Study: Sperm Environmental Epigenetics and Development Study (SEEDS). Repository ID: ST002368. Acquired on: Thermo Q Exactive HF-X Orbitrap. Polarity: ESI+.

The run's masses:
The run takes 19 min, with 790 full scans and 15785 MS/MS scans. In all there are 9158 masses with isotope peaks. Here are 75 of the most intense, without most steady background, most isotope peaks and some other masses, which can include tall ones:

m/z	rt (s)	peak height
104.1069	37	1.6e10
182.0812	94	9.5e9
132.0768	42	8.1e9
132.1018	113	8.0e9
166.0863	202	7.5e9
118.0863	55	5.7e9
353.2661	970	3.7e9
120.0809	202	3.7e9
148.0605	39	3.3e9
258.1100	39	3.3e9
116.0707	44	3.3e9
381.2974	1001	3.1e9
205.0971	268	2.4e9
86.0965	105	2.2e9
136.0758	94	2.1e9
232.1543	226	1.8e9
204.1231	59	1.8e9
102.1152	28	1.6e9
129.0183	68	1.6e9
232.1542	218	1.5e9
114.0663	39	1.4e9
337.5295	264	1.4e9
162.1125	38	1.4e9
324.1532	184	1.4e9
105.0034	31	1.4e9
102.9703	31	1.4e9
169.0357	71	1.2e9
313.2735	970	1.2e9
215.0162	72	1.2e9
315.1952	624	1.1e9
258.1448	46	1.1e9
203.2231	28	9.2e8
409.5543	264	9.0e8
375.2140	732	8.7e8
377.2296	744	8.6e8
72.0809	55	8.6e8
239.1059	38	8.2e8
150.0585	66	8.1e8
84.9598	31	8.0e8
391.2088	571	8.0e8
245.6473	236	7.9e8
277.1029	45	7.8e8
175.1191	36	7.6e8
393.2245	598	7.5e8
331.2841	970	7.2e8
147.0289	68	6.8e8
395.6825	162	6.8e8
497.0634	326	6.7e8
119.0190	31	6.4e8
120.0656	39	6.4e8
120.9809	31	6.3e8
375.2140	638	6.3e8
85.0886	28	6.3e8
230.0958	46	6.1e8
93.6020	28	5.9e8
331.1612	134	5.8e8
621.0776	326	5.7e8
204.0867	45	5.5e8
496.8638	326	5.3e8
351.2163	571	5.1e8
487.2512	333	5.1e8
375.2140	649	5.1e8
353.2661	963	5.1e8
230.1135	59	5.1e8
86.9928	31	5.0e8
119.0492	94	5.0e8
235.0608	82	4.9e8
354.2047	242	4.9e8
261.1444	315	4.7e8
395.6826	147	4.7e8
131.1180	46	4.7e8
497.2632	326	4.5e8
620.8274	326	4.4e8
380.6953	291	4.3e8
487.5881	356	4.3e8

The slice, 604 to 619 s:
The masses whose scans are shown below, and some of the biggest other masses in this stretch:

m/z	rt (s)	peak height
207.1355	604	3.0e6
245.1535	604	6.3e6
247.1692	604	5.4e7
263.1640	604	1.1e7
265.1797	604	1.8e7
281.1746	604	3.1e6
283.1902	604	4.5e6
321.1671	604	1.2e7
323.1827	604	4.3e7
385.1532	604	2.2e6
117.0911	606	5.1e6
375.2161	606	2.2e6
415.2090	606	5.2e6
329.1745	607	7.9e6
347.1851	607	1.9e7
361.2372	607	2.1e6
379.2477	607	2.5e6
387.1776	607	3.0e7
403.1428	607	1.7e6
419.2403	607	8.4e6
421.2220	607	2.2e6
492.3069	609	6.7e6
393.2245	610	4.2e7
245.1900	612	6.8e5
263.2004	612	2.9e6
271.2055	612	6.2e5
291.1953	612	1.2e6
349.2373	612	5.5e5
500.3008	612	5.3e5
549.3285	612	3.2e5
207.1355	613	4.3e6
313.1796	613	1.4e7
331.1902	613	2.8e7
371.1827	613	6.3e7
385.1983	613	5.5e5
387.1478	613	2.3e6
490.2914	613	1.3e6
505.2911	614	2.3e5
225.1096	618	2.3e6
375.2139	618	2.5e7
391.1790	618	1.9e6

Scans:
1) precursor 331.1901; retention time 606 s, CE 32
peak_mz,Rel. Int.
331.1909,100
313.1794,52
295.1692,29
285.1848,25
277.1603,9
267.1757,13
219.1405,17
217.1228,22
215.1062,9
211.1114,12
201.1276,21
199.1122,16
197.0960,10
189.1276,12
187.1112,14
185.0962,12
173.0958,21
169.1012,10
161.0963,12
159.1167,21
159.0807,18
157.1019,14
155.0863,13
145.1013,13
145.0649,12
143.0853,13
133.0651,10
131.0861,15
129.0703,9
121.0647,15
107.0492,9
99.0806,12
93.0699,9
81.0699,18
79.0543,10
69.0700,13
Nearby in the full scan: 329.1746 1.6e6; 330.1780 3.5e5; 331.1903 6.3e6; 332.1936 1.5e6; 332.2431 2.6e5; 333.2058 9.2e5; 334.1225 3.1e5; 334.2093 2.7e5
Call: The ion is C20H27O4+.
Fragment ions: m/z 331.1909 precursor; m/z 313.1794 C20H25O3+ (H2O lost); m/z 295.1692 C20H23O2+ (2 H2O lost); m/z 285.1848 C19H25O2+ (CH2O2 lost); m/z 217.1228 C14H17O2+; m/z 215.1062 C14H15O2+; m/z 211.1114 C15H15O+; m/z 201.1276 C14H17O+; m/z 199.1122 C14H15O+; m/z 197.0960 C14H13O+; m/z 189.1276 C13H17O+; m/z 187.1112 C13H15O+; m/z 185.0962 C13H13O+; m/z 173.0958 C12H13O+; m/z 169.1012 C13H13+; m/z 161.0963 C11H13O+; m/z 159.1167 C12H15+; m/z 159.0807 C11H11O+; m/z 157.1019 C12H13+; m/z 155.0863 C12H11+; m/z 145.1013 C11H13+; m/z 145.0649 C10H9O+; m/z 143.0853 C11H11+; m/z 133.0651 C9H9O+; m/z 131.0861 C10H11+; m/z 129.0703 C10H9+; m/z 121.0647 C8H9O+; m/z 107.0492 C7H7O+; m/z 99.0806 C6H11O+; m/z 93.0699 C7H9+; m/z 81.0699 C6H9+; m/z 79.0543 C6H7+; m/z 69.0700 C5H9+

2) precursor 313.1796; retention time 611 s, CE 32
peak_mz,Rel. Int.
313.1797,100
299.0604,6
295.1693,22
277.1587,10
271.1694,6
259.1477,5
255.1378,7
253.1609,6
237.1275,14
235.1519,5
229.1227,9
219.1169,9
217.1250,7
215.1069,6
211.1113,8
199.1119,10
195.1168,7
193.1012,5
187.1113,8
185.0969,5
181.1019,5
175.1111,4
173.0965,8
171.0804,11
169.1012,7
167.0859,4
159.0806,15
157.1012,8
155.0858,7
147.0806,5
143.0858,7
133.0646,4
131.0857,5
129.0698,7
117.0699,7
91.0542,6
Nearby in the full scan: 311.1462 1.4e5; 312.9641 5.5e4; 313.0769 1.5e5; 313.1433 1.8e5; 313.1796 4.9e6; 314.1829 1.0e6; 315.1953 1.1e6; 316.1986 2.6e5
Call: Elutes with scan 1, whose fragments include this mass, so it may be a piece formed before the scan. Without that clue: The ion is C20H25O3+.
Fragment ions: m/z 313.1797 precursor; m/z 295.1693 C20H23O2+ (H2O lost); m/z 277.1587 C20H21O+ (2 H2O lost); m/z 271.1694 C18H23O2+ (C2H2O lost); m/z 259.1477 C20H19+ (3 H2O lost); m/z 255.1378 C17H19O2+ (C3H6O lost); m/z 237.1275 C17H17O+ (C3H8O2 lost); m/z 229.1227 C15H17O2+ (C5H8O lost); m/z 219.1169 C17H15+; m/z 215.1069 C14H15O2+ (C6H10O lost); m/z 211.1113 C15H15O+; m/z 199.1119 C14H15O+; m/z 195.1168 C15H15+; m/z 193.1012 C15H13+; m/z 187.1113 C13H15O+; m/z 185.0969 C13H13O+; m/z 181.1019 C14H13+; m/z 175.1111 C12H15O+; m/z 173.0965 C12H13O+; m/z 171.0804 C12H11O+; m/z 169.1012 C13H13+; m/z 167.0859 C13H11+; m/z 159.0806 C11H11O+; m/z 157.1012 C12H13+; m/z 155.0858 C12H11+; m/z 147.0806 C10H11O+; m/z 143.0858 C11H11+; m/z 133.0646 C9H9O+; m/z 131.0857 C10H11+; m/z 129.0698 C10H9+; m/z 117.0699 C9H9+; m/z 91.0542 C7H7+

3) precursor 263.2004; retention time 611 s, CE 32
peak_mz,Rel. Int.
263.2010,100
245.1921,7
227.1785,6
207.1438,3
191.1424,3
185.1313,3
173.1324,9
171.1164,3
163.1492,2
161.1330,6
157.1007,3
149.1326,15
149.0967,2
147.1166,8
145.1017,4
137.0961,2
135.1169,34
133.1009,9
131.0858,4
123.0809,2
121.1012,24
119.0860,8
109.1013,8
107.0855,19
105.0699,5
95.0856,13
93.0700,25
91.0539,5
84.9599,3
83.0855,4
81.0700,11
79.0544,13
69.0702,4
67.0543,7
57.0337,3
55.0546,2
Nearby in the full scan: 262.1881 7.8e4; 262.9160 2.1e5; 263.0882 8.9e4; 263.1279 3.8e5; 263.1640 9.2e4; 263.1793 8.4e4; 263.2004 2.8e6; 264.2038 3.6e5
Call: The ion is C17H27O2+.
Fragment ions: m/z 263.2010 precursor; m/z 191.1424 C13H19O+ (C4H8O lost); m/z 173.1324 C13H17+ (C4H10O2 lost); m/z 163.1492 C12H19+; m/z 161.1330 C12H17+; m/z 149.1326 C11H17+; m/z 149.0967 C10H13O+; m/z 147.1166 C11H15+; m/z 145.1017 C11H13+; m/z 137.0961 C9H13O+; m/z 135.1169 C10H15+; m/z 133.1009 C10H13+; m/z 131.0858 C10H11+; m/z 123.0809 C8H11O+; m/z 121.1012 C9H13+; m/z 119.0860 C9H11+; m/z 109.1013 C8H13+; m/z 107.0855 C8H11+; m/z 105.0699 C8H9+; m/z 95.0856 C7H11+; m/z 93.0700 C7H9+; m/z 91.0539 C7H7+; m/z 83.0855 C6H11+; m/z 81.0700 C6H9+; m/z 79.0544 C6H7+; m/z 69.0702 C5H9+; m/z 67.0543 C5H7+; m/z 57.0337 C3H5O+; m/z 55.0546 C4H7+

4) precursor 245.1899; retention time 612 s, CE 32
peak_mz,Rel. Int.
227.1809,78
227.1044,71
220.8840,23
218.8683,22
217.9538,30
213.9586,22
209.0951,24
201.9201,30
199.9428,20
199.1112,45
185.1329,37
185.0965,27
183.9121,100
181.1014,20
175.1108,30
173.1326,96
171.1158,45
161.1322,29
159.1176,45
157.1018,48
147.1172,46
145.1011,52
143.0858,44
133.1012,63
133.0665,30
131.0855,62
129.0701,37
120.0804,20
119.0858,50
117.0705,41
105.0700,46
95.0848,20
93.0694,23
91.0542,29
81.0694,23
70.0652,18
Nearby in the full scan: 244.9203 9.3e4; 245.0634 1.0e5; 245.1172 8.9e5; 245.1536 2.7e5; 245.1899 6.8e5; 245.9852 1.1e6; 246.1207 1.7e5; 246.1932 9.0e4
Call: Fragments with one fitting formula: 173.1326 C13H17+, 161.1322 C12H17+, 159.1176 C12H15+, 157.1018 C12H13+, 147.1172 C11H15+, 145.1011 C11H13+, 143.0858 C11H11+, 133.1012 C10H13+, 131.0855 C10H11+, 129.0701 C10H9+, 119.0858 C9H11+, 117.0705 C9H9+, 105.0700 C8H9+, 93.0694 C7H9+, 91.0542 C7H7+, 81.0694 C6H9+. Possible markers: 91.0542 (benzyl or tropylium). No formula scored well. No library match. The spectrum may be mixed.

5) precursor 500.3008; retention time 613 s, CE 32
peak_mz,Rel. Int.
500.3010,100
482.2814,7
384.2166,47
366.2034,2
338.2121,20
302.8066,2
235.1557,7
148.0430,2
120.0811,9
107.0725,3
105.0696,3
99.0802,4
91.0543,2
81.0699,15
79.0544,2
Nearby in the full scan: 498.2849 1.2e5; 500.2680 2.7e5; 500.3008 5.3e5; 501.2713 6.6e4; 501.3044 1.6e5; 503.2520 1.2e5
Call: The ion is C29H42NO6+.
Fragment ions: m/z 500.3010 precursor; m/z 384.2166 C23H30NO4+; m/z 338.2121 C22H28NO2+; m/z 120.0811 C8H10N+; m/z 105.0696 C8H9+; m/z 99.0802 C6H11O+; m/z 81.0699 C6H9+; m/z 79.0544 C6H7+

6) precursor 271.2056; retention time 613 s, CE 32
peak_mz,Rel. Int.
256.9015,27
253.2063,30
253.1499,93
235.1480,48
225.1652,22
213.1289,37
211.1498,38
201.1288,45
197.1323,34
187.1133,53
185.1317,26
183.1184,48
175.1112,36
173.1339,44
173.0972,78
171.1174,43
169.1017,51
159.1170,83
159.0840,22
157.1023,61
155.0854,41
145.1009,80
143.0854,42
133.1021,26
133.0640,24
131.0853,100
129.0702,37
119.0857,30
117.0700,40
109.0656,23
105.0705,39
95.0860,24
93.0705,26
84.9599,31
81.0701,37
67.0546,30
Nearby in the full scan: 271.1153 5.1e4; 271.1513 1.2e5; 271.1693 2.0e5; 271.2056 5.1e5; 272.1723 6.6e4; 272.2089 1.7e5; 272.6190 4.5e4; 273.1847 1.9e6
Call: Fragments with one fitting formula: 171.1174 C13H15+, 169.1017 C13H13+, 159.1170 C12H15+, 155.0854 C12H11+, 145.1009 C11H13+, 143.0854 C11H11+, 131.0853 C10H11+, 129.0702 C10H9+, 119.0857 C9H11+, 117.0700 C9H9+, 105.0705 C8H9+, 95.0860 C7H11+, 93.0705 C7H9+, 81.0701 C6H9+, 67.0546 C5H7+. No formula scored well. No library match.

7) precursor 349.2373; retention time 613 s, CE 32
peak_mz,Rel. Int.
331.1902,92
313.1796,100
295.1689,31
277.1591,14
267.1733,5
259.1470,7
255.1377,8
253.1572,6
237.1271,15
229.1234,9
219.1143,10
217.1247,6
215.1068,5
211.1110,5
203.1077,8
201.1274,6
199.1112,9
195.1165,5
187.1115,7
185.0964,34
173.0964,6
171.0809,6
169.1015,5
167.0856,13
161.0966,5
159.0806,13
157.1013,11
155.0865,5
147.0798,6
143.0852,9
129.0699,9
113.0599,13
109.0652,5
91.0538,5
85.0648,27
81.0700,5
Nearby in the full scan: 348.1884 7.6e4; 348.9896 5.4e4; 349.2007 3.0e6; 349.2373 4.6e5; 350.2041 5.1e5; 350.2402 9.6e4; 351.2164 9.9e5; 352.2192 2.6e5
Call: Best ion formula, uncertain: C21H33O4+. Much of the strong signal is not assigned to this ion. The spectrum may be mixed.

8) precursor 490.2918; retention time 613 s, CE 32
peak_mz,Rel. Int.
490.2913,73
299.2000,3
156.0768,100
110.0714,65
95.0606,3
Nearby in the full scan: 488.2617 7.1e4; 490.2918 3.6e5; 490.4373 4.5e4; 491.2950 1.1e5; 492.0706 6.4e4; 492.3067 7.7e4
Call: Ion C26H40N3O6+, likely [M+H]+ of C26H39N3O6; structure open.
Fragment ions: m/z 490.2913 precursor; m/z 156.0768 C6H10N3O2+; m/z 110.0714 C5H8N3+
Structure candidates for C26H39N3O6 [M+H]+, most likely first: 0.13 O=C(CCCCCCC1C(=O)C=CC1C=CC(O)CCCCCO)NC(Cc1cnc[nH]1)C(=O)O (in silico); 0.05 CCCCCC(O)C=CC1C(=O)CC(=O)C1CCCCCCC(=O)NC(Cc1cnc[nH]1)C(=O)O (in silico); 0.03 CCCCCC(O)C=CC1C2CC(OO2)C1CC=CCCCC(=O)NC(Cc1cnc[nH]1)C(=O)O (in silico); 0.79 something else

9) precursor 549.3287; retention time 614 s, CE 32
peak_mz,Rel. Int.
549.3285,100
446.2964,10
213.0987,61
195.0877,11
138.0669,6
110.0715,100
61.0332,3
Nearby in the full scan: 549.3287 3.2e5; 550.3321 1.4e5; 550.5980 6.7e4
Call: Fragments with one fitting formula: 110.0715 C5H8N3+. Possible markers: 110.0715 (histidine immonium). Formula candidates: C28H45N4O7+, score 0.24. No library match.

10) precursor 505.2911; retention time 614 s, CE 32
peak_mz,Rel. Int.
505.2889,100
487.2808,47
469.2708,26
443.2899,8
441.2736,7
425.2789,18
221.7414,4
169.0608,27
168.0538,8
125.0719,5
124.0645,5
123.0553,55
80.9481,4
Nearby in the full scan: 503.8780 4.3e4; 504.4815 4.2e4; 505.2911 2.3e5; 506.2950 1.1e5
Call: The ion is C27H41N2O7+.
Fragment ions: m/z 505.2889 precursor; m/z 487.2808 C27H39N2O6+ (H2O lost); m/z 469.2708 C27H37N2O5+ (2 H2O lost); m/z 443.2899 C26H39N2O4+ (CH2O3 lost); m/z 441.2736 C26H37N2O4+ (CH2O2 + H2O lost); m/z 425.2789 C26H37N2O3+ (CH4O4 lost); m/z 169.0608 C7H9N2O3+; m/z 168.0538 C7H8N2O3+•; m/z 125.0719 C6H9N2O+; m/z 123.0553 C6H7N2O+

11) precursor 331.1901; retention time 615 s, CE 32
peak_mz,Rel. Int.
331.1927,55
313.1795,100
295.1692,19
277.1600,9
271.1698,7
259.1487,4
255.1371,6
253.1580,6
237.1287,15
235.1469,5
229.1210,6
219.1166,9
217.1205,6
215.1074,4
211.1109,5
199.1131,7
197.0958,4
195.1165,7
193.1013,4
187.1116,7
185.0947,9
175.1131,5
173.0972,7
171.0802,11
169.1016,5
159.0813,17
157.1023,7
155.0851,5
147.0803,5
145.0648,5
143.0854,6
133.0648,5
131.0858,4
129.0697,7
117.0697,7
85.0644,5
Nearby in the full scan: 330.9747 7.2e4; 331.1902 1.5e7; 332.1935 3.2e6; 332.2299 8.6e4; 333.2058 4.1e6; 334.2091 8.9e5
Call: Precursor loses H2O to 313.1795, 2 H2O to 295.1692. Formula candidates: C20H27O4+, score 0.95. If right, neutral C20H26O4, [M+H]+. Under C20H27O4+: assigned ions: 313.1795 C20H25O3+, 295.1692 C20H23O2+, 277.1600 C20H21O+, 271.1698 C18H23O2+, 259.1487 C20H19+, 253.1580 C18H21O+, 219.1166 C17H15+, 215.1074 C14H15O2+, 197.0958 C14H13O+, 195.1165 C15H15+, 187.1116 C13H15O+, 173.0972 C12H13O+, 171.0802 C12H11O+, 169.1016 C13H13+, 159.0813 C11H11O+, 155.0851 C12H11+, 147.0803 C10H11O+, 145.0648 C10H9O+, 143.0854 C11H11+, 133.0648 C9H9O+, 131.0858 C10H11+, 129.0697 C10H9+, 117.0697 C9H9+, 85.0644 C5H9O+. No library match.

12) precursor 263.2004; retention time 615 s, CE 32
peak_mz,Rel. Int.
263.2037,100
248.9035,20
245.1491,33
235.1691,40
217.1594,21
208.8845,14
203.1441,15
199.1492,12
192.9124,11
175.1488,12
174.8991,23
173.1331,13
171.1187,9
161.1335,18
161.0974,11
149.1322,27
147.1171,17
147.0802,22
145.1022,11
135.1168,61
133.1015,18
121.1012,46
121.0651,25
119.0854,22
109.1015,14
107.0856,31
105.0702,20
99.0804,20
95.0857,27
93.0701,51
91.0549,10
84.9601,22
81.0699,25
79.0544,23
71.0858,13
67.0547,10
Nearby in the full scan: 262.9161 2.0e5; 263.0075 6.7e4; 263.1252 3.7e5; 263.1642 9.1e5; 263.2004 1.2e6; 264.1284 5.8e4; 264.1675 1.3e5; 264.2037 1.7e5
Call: Precursor loses C2H4 to 235.1691, C2H6O to 217.1594. Formula candidates: C17H27O2+, score 0.81. Under C17H27O2+: assigned ions: 235.1691 C15H23O2+, 217.1594 C15H21O+, 203.1441 C14H19O+, 199.1492 C15H19+, 175.1488 C13H19+, 173.1331 C13H17+, 161.1335 C12H17+, 149.1322 C11H17+, 147.1171 C11H15+, 147.0802 C10H11O+, 145.1022 C11H13+, 135.1168 C10H15+, 133.1015 C10H13+, 121.1012 C9H13+, 121.0651 C8H9O+, 119.0854 C9H11+, 109.1015 C8H13+, 107.0856 C8H11+, 105.0702 C8H9+, 99.0804 C6H11O+, 95.0857 C7H11+, 93.0701 C7H9+, 91.0549 C7H7+, 81.0699 C6H9+, 79.0544 C6H7+, 71.0858 C5H11+, 67.0547 C5H7+. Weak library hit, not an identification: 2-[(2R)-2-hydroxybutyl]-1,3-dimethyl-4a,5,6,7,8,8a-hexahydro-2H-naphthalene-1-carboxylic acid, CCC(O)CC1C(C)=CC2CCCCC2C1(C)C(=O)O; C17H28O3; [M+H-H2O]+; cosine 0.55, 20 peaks. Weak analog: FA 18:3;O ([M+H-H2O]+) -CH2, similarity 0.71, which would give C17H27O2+. The spectrum may be mixed.

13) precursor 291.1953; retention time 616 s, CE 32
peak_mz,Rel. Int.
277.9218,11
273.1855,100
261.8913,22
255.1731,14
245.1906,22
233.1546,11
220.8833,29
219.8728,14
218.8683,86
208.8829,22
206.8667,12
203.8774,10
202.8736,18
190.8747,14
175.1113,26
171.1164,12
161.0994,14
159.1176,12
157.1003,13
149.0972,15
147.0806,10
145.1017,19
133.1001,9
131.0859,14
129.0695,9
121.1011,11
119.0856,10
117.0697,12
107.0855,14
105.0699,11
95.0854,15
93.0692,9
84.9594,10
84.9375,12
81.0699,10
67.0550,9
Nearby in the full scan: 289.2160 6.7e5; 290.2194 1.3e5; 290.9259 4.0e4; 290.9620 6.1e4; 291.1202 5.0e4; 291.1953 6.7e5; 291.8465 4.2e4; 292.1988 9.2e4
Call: Precursor loses H2O to 273.1855, CH2O2 to 245.1906. Fragments with one fitting formula: 171.1164 C13H15+, 145.1017 C11H13+, 131.0859 C10H11+, 129.0695 C10H9+, 121.1011 C9H13+, 119.0856 C9H11+, 117.0697 C9H9+, 107.0855 C8H11+, 105.0699 C8H9+, 95.0854 C7H11+, 81.0699 C6H9+. No formula scored well. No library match.

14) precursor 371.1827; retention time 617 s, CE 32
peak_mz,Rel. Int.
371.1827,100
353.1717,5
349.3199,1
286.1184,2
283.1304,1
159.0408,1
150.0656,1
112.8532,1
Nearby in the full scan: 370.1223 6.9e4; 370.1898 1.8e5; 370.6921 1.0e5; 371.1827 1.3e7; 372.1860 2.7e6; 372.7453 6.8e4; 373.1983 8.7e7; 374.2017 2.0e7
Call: Ion C20H28NaO5+, likely [M+Na]+ of C20H28O5; structure open.
Fragment ions: m/z 371.1827 precursor; m/z 353.1717 C20H26NaO4+ (H2O lost); m/z 286.1184 C15H19NaO4+•; m/z 283.1304 C16H20NaO3+ (C4H8O2 lost)
Structure candidates for C20H28O5 [M+Na]+, most likely first: 0.10 Isocohumulone, CC(C)=CCC(=O)C1(O)C(O)=C(C(=O)C(C)C)C(=O)C1CC=C(C)C; 0.90 something else

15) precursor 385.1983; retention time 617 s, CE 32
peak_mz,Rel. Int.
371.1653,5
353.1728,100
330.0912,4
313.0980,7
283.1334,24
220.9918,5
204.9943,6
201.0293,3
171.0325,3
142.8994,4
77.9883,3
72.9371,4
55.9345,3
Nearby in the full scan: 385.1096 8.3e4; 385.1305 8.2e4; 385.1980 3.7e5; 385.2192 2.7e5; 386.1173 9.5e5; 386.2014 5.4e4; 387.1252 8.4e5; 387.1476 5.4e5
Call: Best ion formula, uncertain: C21H30NaO5+. A better scan would help confirm this. The spectrum may be mixed.
Fragment ions: m/z 353.1728 C20H26NaO4+ (CH4O lost); m/z 283.1334 C18H19O3+

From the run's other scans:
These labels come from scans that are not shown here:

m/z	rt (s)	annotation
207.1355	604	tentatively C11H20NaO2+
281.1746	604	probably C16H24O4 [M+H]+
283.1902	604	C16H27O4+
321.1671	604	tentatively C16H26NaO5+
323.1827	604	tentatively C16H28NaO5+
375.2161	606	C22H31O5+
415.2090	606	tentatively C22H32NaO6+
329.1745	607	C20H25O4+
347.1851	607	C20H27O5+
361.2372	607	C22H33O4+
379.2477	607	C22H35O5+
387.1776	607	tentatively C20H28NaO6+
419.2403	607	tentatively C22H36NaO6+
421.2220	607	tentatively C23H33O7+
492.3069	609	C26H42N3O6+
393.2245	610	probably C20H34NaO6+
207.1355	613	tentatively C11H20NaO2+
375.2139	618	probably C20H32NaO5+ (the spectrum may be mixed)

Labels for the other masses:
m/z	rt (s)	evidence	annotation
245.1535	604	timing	probably [M+H-2H2O]+ of the molecule that gives 281.1746 (C16H24O4)
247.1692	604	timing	probably [M+H-2H2O]+ of the molecule that gives 283.1902 (C16H26O4)
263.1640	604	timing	probably [M+H-H2O]+ of the molecule that gives 281.1746 (C16H24O4)
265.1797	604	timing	probably [M+H-H2O]+ of the molecule that gives 283.1902 (C16H26O4)
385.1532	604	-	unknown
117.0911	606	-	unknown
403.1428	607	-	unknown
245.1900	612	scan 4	unknown
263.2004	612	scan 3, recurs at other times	C17H27O2+ (perhaps background, or a peak's tail)
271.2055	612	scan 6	unknown
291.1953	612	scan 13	unknown
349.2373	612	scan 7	tentatively C21H33O4+ (the spectrum may be mixed)
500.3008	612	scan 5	C29H42NO6+
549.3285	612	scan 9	unknown
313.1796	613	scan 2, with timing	C20H25O3+, probably an in-source fragment of the molecule that gives 331.1902 (C20H27O4+)
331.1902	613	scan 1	C20H27O4+
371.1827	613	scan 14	probably C20H28O5 [M+Na]+
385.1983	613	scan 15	tentatively C21H30NaO5+ (the spectrum may be mixed)
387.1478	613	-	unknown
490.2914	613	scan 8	probably C26H39N3O6 [M+H]+
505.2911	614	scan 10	C27H41N2O7+
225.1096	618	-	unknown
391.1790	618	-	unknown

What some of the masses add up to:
- At 604 s, 3 masses probably come from one molecule, C16H24O4: 281.1746 [M+H]+, 263.1640 [M+H-H2O]+ and 245.1535 [M+H-2H2O]+.
- At 604 s, 3 masses probably come from one molecule, C16H26O4: 283.1902 [M+H]+, 265.1797 [M+H-H2O]+ and 247.1692 [M+H-2H2O]+.